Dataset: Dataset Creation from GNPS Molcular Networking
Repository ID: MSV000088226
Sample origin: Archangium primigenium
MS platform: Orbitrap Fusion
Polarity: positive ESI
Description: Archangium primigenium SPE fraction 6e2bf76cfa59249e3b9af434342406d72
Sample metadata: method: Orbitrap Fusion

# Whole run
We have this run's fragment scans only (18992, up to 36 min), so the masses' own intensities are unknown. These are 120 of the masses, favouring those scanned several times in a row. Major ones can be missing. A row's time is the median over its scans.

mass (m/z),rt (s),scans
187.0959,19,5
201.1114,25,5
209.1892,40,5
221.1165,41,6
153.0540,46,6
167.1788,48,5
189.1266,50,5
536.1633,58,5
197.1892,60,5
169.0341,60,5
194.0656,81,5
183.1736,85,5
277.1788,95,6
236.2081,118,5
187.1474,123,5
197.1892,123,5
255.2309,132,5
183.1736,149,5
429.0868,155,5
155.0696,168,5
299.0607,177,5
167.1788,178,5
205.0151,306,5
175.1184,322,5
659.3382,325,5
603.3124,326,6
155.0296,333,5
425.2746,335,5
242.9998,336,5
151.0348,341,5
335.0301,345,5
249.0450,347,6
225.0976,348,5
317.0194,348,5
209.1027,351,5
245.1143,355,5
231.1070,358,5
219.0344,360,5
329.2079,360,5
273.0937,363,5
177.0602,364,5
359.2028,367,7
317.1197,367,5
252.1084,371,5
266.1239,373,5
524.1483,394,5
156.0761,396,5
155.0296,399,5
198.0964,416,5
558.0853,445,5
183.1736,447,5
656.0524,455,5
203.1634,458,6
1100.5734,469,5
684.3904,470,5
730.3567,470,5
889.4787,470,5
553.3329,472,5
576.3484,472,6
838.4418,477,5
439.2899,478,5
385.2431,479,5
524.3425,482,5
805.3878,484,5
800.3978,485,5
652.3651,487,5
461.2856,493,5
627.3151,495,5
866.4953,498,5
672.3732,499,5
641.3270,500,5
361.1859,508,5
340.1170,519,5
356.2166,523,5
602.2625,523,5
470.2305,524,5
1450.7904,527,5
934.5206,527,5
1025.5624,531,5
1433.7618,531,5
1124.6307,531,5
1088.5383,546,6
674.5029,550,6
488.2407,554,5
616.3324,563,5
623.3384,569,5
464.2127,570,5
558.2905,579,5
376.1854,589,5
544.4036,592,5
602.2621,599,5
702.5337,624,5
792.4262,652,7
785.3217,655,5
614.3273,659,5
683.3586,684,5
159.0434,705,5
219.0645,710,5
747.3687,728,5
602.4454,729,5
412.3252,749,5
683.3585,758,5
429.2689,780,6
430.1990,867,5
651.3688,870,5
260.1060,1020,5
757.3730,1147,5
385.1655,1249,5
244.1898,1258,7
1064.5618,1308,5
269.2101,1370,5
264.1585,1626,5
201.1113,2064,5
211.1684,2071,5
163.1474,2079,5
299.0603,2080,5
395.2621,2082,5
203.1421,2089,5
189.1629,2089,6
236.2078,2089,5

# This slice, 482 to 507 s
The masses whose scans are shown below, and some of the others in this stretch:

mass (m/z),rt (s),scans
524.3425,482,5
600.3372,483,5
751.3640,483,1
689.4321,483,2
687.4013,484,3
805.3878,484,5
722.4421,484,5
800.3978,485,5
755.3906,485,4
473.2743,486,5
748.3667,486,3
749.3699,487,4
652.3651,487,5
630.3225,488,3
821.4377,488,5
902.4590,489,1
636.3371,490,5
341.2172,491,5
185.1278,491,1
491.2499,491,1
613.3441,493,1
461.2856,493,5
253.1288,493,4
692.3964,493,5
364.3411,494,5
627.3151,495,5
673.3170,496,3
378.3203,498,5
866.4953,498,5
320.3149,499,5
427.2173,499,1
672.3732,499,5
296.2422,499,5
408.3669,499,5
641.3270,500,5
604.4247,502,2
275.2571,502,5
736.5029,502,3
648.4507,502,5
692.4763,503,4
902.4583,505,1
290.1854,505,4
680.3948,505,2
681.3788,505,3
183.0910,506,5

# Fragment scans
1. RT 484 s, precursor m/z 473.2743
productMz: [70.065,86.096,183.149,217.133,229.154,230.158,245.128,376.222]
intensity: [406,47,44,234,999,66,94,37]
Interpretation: Likely formula C25H36N4O5 ([M+H]+, ion C25H37N4O5+). (p = 0.94). Likely class: Polypeptides.
Fragment ions:
- 245.128 C14H17N2O2+
- 229.154 C11H21N2O3+
- 217.133 C13H17N2O+
- 183.149 C10H19N2O+
- 86.096 C5H12N+
- 70.065 C4H8N+
Candidates for C25H36N4O5 [M+H]+, with the chance of each:
- CCC(C)C(NC(=O)C1CCCN1C(=O)C(Cc1ccccc1)NC(=O)C1CCCN1)C(=O)O (in silico), p=0.16
- CC(C)CC(NC(=O)C1CCCN1C(=O)C(Cc1ccccc1)NC(=O)C1CCCN1)C(=O)O (in silico), p=0.05
- not listed, p=0.79

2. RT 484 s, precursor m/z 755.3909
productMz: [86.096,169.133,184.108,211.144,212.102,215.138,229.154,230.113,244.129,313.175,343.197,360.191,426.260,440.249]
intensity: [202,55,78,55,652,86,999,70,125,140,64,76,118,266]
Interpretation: Likely formula C33H54N8O12 ([M+H]+, ion C33H55N8O12+). (p = 0.93).
Fragment ions:
- 440.249 C20H34N5O6+
- 313.175 C15H25N2O5+
- 229.154 C11H21N2O3+
- 215.138 C10H19N2O3+
- 212.102 C9H14N3O3+
- 211.144 C11H19N2O2+
- 184.108 C8H14N3O2+
- 169.133 C9H17N2O+
- 86.096 C5H12N+

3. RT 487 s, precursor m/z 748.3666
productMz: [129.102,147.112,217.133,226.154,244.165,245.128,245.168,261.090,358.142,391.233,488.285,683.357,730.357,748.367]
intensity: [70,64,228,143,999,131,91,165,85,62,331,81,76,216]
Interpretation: [M+H]+ of C35H53N7O9S; a weak lead is CSCCC(NC(=O)C(N)CCC(=O)O)C(=O)N1CCCC1C(=O)NC(Cc1ccccc1)C(=O)N1CCCC1C(=O)NC(CCCCN)C(=O)O or something close to it. (p = 0.54). Likely class: Polypeptides.
Fragment ions:
- 748.367 C35H54N7O9S+ precursor
- 730.357 C35H52N7O8S+
- 391.233 C20H31N4O4+
- 245.128 C14H17N2O2+
- 244.165 C11H22N3O3+
- 226.154 C11H20N3O2+
- 217.133 C13H17N2O+
- 147.112 C6H15N2O2+
- 129.102 C6H13N2O+

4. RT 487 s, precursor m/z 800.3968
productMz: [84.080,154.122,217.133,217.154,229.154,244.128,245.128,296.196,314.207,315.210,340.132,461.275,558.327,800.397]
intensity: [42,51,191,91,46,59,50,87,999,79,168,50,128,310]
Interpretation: Tentative composition C39H58N7O9S+. (p = 0.66).
Fragment ions:
- 800.397 C39H58N7O9S+ precursor
- 314.207 C15H28N3O4+
- 296.196 C15H26N3O3+
- 245.128 C14H17N2O2+
- 244.128 C10H18N3O4+
- 229.154 C11H21N2O3+
- 217.154 C10H21N2O3+
- 217.133 C13H17N2O+
- 154.122 C9H16NO+
- 84.080 C5H10N+

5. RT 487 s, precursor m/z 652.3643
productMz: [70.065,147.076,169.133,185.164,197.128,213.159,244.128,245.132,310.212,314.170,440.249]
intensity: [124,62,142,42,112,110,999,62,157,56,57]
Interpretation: Likely formula C30H49N7O9 ([M+H]+, ion C30H50N7O9+). (p = 0.87).
Fragment ions:
- 440.249 C20H34N5O6+
- 314.170 C14H24N3O5+
- 310.212 C16H28N3O3+
- 244.128 C10H18N3O4+
- 213.159 C11H21N2O2+
- 197.128 C10H17N2O2+
- 185.164 C10H21N2O+
- 169.133 C9H17N2O+
- 147.076 C5H11N2O3+
- 70.065 C4H8N+

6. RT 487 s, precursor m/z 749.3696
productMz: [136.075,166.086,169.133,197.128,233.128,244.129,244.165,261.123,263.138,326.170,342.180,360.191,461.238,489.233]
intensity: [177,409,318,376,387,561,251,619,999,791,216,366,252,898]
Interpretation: [M+H]+ of C35H53N7O9S; a weak lead is CSCCC(NC(=O)C(N)CCC(=O)O)C(=O)N1CCCC1C(=O)NC(Cc1ccccc1)C(=O)N1CCCC1C(=O)NC(CCCCN)C(=O)O or something close to it. (p = 0.68) Likely class: Polypeptides. What was isolated is the M+1 isotope of that ion.

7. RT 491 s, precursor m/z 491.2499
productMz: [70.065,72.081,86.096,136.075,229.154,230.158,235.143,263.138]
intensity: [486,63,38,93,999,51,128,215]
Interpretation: Likely formula C24H34N4O7 ([M+H]+, ion C24H35N4O7+). (p = 0.87).
Fragment ions:
- 263.138 C14H19N2O3+
- 235.143 C13H19N2O2+
- 229.154 C11H21N2O3+
- 136.075 C8H10NO+
- 72.081 C4H10N+
- 70.065 C4H8N+
Candidates for C24H34N4O7 [M+H]+, with the chance of each:
- CC(C)C(NC(=O)C(N)CCC(=O)O)C(=O)N1CCCC1C(=O)NC(Cc1ccccc1)C(=O)O (in silico), p=0.10
- CCC(C)C(NC(=O)C(N)CC(=O)O)C(=O)N1CCCC1C(=O)NC(Cc1ccccc1)C(=O)O, p=0.05
- CC(C)C(N)C(=O)NC(CCC(=O)O)C(=O)N1CCCC1C(=O)NC(Cc1ccccc1)C(=O)O (in silico), p=0.04
- not listed, p=0.81

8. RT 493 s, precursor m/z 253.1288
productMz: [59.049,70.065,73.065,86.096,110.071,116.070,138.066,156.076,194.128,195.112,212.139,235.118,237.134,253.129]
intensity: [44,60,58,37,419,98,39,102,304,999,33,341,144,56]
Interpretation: [M+H]+ of C11H16N4O3; a weak lead is Histidylproline, NC(Cc1c[nH]cn1)C(=O)N1CCCC1C(=O)O or something close to it. (p = 0.54). Likely class: Carboxylic acids and derivatives.
Fragment ions:
- 253.129 C11H17N4O3+ precursor
- 235.118 C11H15N4O2+
- 195.112 C10H15N2O2+
- 194.128 C10H16N3O+
- 156.076 C6H10N3O2+
- 116.070 C5H10NO2+
- 110.071 C5H8N3+
- 73.065 C4H9O+
- 70.065 C4H8N+
- 59.049 C3H7O+
Candidates for C11H16N4O3 [M+H]+, with the chance of each:
- Histidylproline, NC(Cc1c[nH]cn1)C(=O)N1CCCC1C(=O)O, p=0.21
- Pro-His, O=C(O)C(Cc1cnc[nH]1)NC(=O)C1CCCN1, p=0.05
- not listed, p=0.74

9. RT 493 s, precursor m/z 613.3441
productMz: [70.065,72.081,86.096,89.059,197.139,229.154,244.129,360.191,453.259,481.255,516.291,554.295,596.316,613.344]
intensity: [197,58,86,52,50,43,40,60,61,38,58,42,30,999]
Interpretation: Neutral losses: NH3 to 596.316. By mass alone: 89.059 C4H9O2+, 86.096 C5H12N+, 72.081 C4H10N+, 70.065 C4H8N+. Possible markers: 89.059 (polyethylene glycol unit), 86.096 (leucine or isoleucine immonium), 70.065 (proline immonium).

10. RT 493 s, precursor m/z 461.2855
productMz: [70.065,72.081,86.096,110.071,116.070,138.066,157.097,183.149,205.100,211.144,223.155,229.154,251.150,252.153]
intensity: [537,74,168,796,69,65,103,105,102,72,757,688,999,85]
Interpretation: Formula candidates: C23H37N6O4+, score 0.23. By mass alone: 157.097 C7H13N2O2+, 138.066 C6H8N3O+, 116.070 C5H10NO2+, 110.071 C5H8N3+, 86.096 C5H12N+, 72.081 C4H10N+, 70.065 C4H8N+. Possible markers: 110.071 (histidine immonium), 86.096 (leucine or isoleucine immonium), 70.065 (proline immonium).

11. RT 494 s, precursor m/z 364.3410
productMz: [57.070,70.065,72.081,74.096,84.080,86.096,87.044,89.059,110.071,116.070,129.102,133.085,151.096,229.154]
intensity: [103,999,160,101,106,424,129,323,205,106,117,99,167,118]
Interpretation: By mass alone: 151.096 C6H15O4+, 133.085 C6H13O3+, 129.102 C6H13N2O+, 116.070 C5H10NO2+, 110.071 C5H8N3+, 89.059 C4H9O2+, 87.044 C4H7O2+, 86.096 C5H12N+, 84.080 C5H10N+, 74.096 C4H12N+, 72.081 C4H10N+, 70.065 C4H8N+, 57.070 C4H9+. Possible markers: 110.071 (histidine immonium), 89.059 (polyethylene glycol unit), 86.096 (leucine or isoleucine immonium).

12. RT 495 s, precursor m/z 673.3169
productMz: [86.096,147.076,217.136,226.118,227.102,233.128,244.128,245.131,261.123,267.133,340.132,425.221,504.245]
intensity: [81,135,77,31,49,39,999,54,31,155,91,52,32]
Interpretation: By mass alone: 147.076 C5H11N2O3+, 86.096 C5H12N+.

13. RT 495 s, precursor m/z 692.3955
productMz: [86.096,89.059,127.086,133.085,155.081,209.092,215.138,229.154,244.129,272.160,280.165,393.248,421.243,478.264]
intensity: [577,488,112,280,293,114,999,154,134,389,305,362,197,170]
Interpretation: Likely formula C33H53N7O9 ([M+H]+, ion C33H54N7O9+). (p = 0.82).
Fragment ions:
- 478.264 C23H36N5O6+
- 421.243 C21H33N4O5+
- 393.248 C20H33N4O4+
- 280.165 C14H22N3O3+
- 272.160 C12H22N3O4+
- 244.129 C10H18N3O4+
- 229.154 C11H21N2O3+
- 215.138 C10H19N2O3+
- 209.092 C10H13N2O3+
- 155.081 C7H11N2O2+
- 127.086 C6H11N2O+
- 86.096 C5H12N+

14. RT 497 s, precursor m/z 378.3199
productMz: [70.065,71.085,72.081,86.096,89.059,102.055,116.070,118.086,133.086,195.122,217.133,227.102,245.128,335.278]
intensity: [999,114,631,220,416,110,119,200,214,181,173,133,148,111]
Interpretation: Tentative composition C20H44NO5+. A better scan would help confirm this. (p = 0.71).
Fragment ions:
- 335.278 C18H39O5+
- 195.122 C8H19O5+
- 71.085 C5H11+

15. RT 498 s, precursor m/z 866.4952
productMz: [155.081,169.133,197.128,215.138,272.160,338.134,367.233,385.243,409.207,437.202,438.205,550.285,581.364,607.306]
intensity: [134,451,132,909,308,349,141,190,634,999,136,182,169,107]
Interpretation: By mass alone: 169.133 C9H17N2O+, 155.081 C7H11N2O2+.

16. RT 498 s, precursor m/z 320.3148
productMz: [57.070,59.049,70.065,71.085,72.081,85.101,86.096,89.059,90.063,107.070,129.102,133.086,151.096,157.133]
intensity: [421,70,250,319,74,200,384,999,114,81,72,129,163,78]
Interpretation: Tentative composition C18H42NO3+. This spectrum alone may not be enough to confirm it. (p = 0.60).
Fragment ions:
- 107.070 C4H11O3+
- 85.101 C6H13+
- 71.085 C5H11+
- 59.049 C3H7O+
- 57.070 C4H9+

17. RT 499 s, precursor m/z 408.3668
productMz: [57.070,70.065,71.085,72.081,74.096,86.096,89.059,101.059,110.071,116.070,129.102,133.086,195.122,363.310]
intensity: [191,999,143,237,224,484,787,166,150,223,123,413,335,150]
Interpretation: Tentative composition C22H50NO5+. (p = 0.79).
Fragment ions:
- 363.310 C20H43O5+
- 195.122 C8H19O5+
- 101.059 C5H9O2+
- 71.085 C5H11+
- 57.070 C4H9+

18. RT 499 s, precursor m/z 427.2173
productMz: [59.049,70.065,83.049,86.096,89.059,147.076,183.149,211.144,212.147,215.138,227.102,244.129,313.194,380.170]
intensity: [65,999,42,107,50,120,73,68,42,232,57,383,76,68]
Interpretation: Likely formula C19H30N4O7 ([M+H]+, ion C19H31N4O7+). (p = 0.72).
Fragment ions:
- 244.129 C10H18N3O4+
- 227.102 C10H15N2O4+
- 215.138 C10H19N2O3+
- 211.144 C11H19N2O2+
- 183.149 C10H19N2O+
- 147.076 C5H11N2O3+
- 89.059 C4H9O2+
- 86.096 C5H12N+
- 83.049 C5H7O+
- 70.065 C4H8N+
- 59.049 C3H7O+

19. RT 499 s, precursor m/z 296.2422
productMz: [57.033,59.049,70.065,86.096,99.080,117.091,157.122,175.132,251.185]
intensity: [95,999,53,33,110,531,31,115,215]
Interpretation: Tentative composition C14H34NO5+. (p = 0.71).
Fragment ions:
- 251.185 C12H27O5+
- 117.091 C6H13O2+
- 99.080 C6H11O+
- 59.049 C3H7O+
- 57.033 C3H5O+
Candidates for C14H30O5 [M+NH4]+, with the chance of each:
- CCOCC(C)OCC(C)OCC(C)OCC(C)O, p=0.27
- 2-[2-[2-(2-ethoxypropoxy)propoxy]propoxy]propan-1-ol, CCOC(C)COC(C)COC(C)COC(C)CO, p=0.08
- CCOCCCOCCCOCCCOCCCO (in silico), p=0.03
- not listed, p=0.62

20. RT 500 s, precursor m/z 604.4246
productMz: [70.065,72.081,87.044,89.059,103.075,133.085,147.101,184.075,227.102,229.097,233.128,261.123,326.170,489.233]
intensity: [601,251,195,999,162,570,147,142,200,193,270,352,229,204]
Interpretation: Tentative composition C28H62NO12+. This spectrum alone may not be enough to confirm it. (p = 0.68).
Fragment ions:
- 184.075 C12H10NO+
- 147.101 C7H15O3+
- 133.085 C6H13O3+
- 103.075 C5H11O2+
- 89.059 C4H9O2+
- 87.044 C4H7O2+

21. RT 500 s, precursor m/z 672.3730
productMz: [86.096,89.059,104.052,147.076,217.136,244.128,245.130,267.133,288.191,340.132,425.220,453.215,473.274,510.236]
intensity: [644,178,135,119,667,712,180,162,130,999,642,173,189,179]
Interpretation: By mass alone: 147.076 C5H11N2O3+, 89.059 C4H9O2+, 86.096 C5H12N+. Possible markers: 89.059 (polyethylene glycol unit), 86.096 (leucine or isoleucine immonium).

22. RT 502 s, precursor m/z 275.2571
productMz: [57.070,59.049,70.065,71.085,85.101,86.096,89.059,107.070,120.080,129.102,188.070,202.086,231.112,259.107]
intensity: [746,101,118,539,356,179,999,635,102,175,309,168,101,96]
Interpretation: By mass alone: 107.070 C4H11O3+, 89.059 C4H9O2+, 85.101 C6H13+, 71.085 C5H11+, 70.065 C4H8N+, 59.049 C3H7O+, 57.070 C4H9+. Possible markers: 89.059 (polyethylene glycol unit).

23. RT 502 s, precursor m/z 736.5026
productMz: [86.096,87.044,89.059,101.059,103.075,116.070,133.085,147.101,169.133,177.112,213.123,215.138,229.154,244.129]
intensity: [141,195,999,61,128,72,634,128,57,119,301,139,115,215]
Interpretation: By mass alone: 169.133 C9H17N2O+, 147.101 C7H15O3+, 133.085 C6H13O3+, 116.070 C5H10NO2+, 103.075 C5H11O2+, 101.059 C5H9O2+, 89.059 C4H9O2+, 87.044 C4H7O2+, 86.096 C5H12N+. Possible markers: 133.085 (polyethylene glycol unit), 89.059 (polyethylene glycol unit).

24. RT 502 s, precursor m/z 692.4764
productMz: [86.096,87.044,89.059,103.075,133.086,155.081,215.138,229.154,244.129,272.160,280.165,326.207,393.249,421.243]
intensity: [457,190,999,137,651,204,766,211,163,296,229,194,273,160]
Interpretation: By mass alone: 155.081 C7H11N2O2+, 133.086 C6H13O3+, 103.075 C5H11O2+, 89.059 C4H9O2+, 87.044 C4H7O2+, 86.096 C5H12N+. Possible markers: 133.086 (polyethylene glycol unit), 89.059 (polyethylene glycol unit), 86.096 (leucine or isoleucine immonium).

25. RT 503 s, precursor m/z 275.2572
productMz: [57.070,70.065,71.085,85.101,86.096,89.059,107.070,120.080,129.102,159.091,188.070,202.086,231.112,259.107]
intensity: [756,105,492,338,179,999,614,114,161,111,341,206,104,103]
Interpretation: By mass alone: 107.070 C4H11O3+, 89.059 C4H9O2+, 85.101 C6H13+, 71.085 C5H11+, 70.065 C4H8N+, 57.070 C4H9+. Possible markers: 89.059 (polyethylene glycol unit).

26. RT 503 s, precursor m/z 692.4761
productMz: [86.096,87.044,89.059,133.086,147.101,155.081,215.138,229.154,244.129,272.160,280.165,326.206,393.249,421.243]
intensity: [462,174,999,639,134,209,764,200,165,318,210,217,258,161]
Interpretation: By mass alone: 155.081 C7H11N2O2+, 147.101 C7H15O3+, 133.086 C6H13O3+, 89.059 C4H9O2+, 87.044 C4H7O2+, 86.096 C5H12N+. Possible markers: 133.086 (polyethylene glycol unit), 89.059 (polyethylene glycol unit), 86.096 (leucine or isoleucine immonium).

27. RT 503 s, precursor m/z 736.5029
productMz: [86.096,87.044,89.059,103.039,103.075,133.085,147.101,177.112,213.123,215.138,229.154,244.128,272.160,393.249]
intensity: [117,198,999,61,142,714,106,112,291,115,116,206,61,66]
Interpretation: By mass alone: 147.101 C7H15O3+, 133.085 C6H13O3+, 103.075 C5H11O2+, 103.039 C4H7O3+, 89.059 C4H9O2+, 87.044 C4H7O2+, 86.096 C5H12N+. Possible markers: 133.085 (polyethylene glycol unit), 89.059 (polyethylene glycol unit).

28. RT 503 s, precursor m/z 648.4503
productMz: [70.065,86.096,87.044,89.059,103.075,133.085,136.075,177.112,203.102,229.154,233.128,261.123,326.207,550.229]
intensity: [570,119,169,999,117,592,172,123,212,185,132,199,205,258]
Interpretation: By mass alone: 136.075 C8H10NO+, 133.085 C6H13O3+, 103.075 C5H11O2+, 89.059 C4H9O2+, 87.044 C4H7O2+, 86.096 C5H12N+, 70.065 C4H8N+. Possible markers: 136.075 (tyrosine immonium), 133.085 (polyethylene glycol unit), 89.059 (polyethylene glycol unit).

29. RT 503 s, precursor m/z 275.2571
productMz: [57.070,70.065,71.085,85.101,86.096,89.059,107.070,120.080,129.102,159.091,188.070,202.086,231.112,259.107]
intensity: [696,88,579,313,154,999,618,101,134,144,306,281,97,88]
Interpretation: By mass alone: 107.070 C4H11O3+, 89.059 C4H9O2+, 85.101 C6H13+, 71.085 C5H11+, 70.065 C4H8N+, 57.070 C4H9+. Possible markers: 89.059 (polyethylene glycol unit).

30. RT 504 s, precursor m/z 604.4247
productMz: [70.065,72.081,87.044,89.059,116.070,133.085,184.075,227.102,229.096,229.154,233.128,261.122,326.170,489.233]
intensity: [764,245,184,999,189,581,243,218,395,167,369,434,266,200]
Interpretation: Tentative composition C28H62NO12+. This spectrum alone may not be enough to confirm it. (p = 0.62).
Fragment ions:
- 184.075 C12H10NO+
- 133.085 C6H13O3+
- 89.059 C4H9O2+
- 87.044 C4H7O2+

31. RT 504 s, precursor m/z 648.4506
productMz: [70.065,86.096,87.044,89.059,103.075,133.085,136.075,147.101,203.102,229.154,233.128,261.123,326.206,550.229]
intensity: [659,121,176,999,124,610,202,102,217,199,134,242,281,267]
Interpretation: By mass alone: 147.101 C7H15O3+, 136.075 C8H10NO+, 133.085 C6H13O3+, 103.075 C5H11O2+, 89.059 C4H9O2+, 87.044 C4H7O2+, 86.096 C5H12N+, 70.065 C4H8N+. Possible markers: 136.075 (tyrosine immonium), 133.085 (polyethylene glycol unit), 89.059 (polyethylene glycol unit).

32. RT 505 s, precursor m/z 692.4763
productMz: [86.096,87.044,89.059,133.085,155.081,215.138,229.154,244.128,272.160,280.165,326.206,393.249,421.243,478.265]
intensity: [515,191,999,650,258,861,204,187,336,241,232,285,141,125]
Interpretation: By mass alone: 155.081 C7H11N2O2+, 133.085 C6H13O3+, 89.059 C4H9O2+, 87.044 C4H7O2+, 86.096 C5H12N+. Possible markers: 133.085 (polyethylene glycol unit), 89.059 (polyethylene glycol unit), 86.096 (leucine or isoleucine immonium).

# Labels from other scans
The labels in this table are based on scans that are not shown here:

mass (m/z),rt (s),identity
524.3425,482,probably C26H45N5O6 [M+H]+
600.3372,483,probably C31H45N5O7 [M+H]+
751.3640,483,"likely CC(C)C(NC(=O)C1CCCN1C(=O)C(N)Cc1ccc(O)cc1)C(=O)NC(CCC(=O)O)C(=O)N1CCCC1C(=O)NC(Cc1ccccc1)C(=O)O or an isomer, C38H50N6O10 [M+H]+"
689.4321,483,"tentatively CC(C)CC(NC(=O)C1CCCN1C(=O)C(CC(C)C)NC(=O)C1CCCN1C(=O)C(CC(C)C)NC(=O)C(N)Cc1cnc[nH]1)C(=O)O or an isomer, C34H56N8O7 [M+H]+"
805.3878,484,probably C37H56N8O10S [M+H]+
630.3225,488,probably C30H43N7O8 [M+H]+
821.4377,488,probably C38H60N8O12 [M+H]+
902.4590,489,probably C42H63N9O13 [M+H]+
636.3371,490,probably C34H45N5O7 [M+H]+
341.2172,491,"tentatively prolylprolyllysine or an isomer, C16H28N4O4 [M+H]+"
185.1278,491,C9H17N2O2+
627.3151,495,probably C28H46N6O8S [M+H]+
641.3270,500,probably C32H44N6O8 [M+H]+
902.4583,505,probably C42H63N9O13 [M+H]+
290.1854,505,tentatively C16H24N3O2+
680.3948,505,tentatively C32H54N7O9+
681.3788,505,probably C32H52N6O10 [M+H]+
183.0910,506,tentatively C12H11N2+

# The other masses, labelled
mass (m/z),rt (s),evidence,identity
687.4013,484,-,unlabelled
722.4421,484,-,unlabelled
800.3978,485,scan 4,tentatively C39H58N7O9S+
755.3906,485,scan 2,probably C33H54N8O12 [M+H]+
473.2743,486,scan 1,probably C25H36N4O5 [M+H]+
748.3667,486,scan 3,"tentatively CSCCC(NC(=O)C(N)CCC(=O)O)C(=O)N1CCCC1C(=O)NC(Cc1ccccc1)C(=O)N1CCCC1C(=O)NC(CCCCN)C(=O)O or an isomer, C35H53N7O9S [M+H]+"
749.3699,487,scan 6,perhaps an isotope peak of C35H54N7O9S+
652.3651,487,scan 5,probably C30H49N7O9 [M+H]+
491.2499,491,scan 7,probably C24H34N4O7 [M+H]+
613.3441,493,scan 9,unlabelled
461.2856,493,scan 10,unlabelled
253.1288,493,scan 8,"tentatively Histidylproline or an isomer, C11H16N4O3 [M+H]+"
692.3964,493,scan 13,probably C33H53N7O9 [M+H]+
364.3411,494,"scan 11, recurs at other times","unlabelled (perhaps background, or a peak's tail)"
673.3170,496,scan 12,unlabelled
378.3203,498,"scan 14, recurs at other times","tentatively C20H44NO5+ (perhaps background, or a peak's tail)"
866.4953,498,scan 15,unlabelled
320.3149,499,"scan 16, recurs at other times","tentatively C18H42NO3+ (perhaps background, or a peak's tail)"
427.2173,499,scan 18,probably C19H30N4O7 [M+H]+
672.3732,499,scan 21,unlabelled
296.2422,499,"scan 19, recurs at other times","tentatively C14H34NO5+ (perhaps background, or a peak's tail)"
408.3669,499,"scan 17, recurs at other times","tentatively C22H50NO5+ (perhaps background, or a peak's tail)"
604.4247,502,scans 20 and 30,tentatively C28H62NO12+
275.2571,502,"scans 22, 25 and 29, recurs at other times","unlabelled (perhaps background, or a peak's tail)"
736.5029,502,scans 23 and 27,unlabelled
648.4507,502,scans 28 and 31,unlabelled
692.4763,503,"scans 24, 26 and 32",unlabelled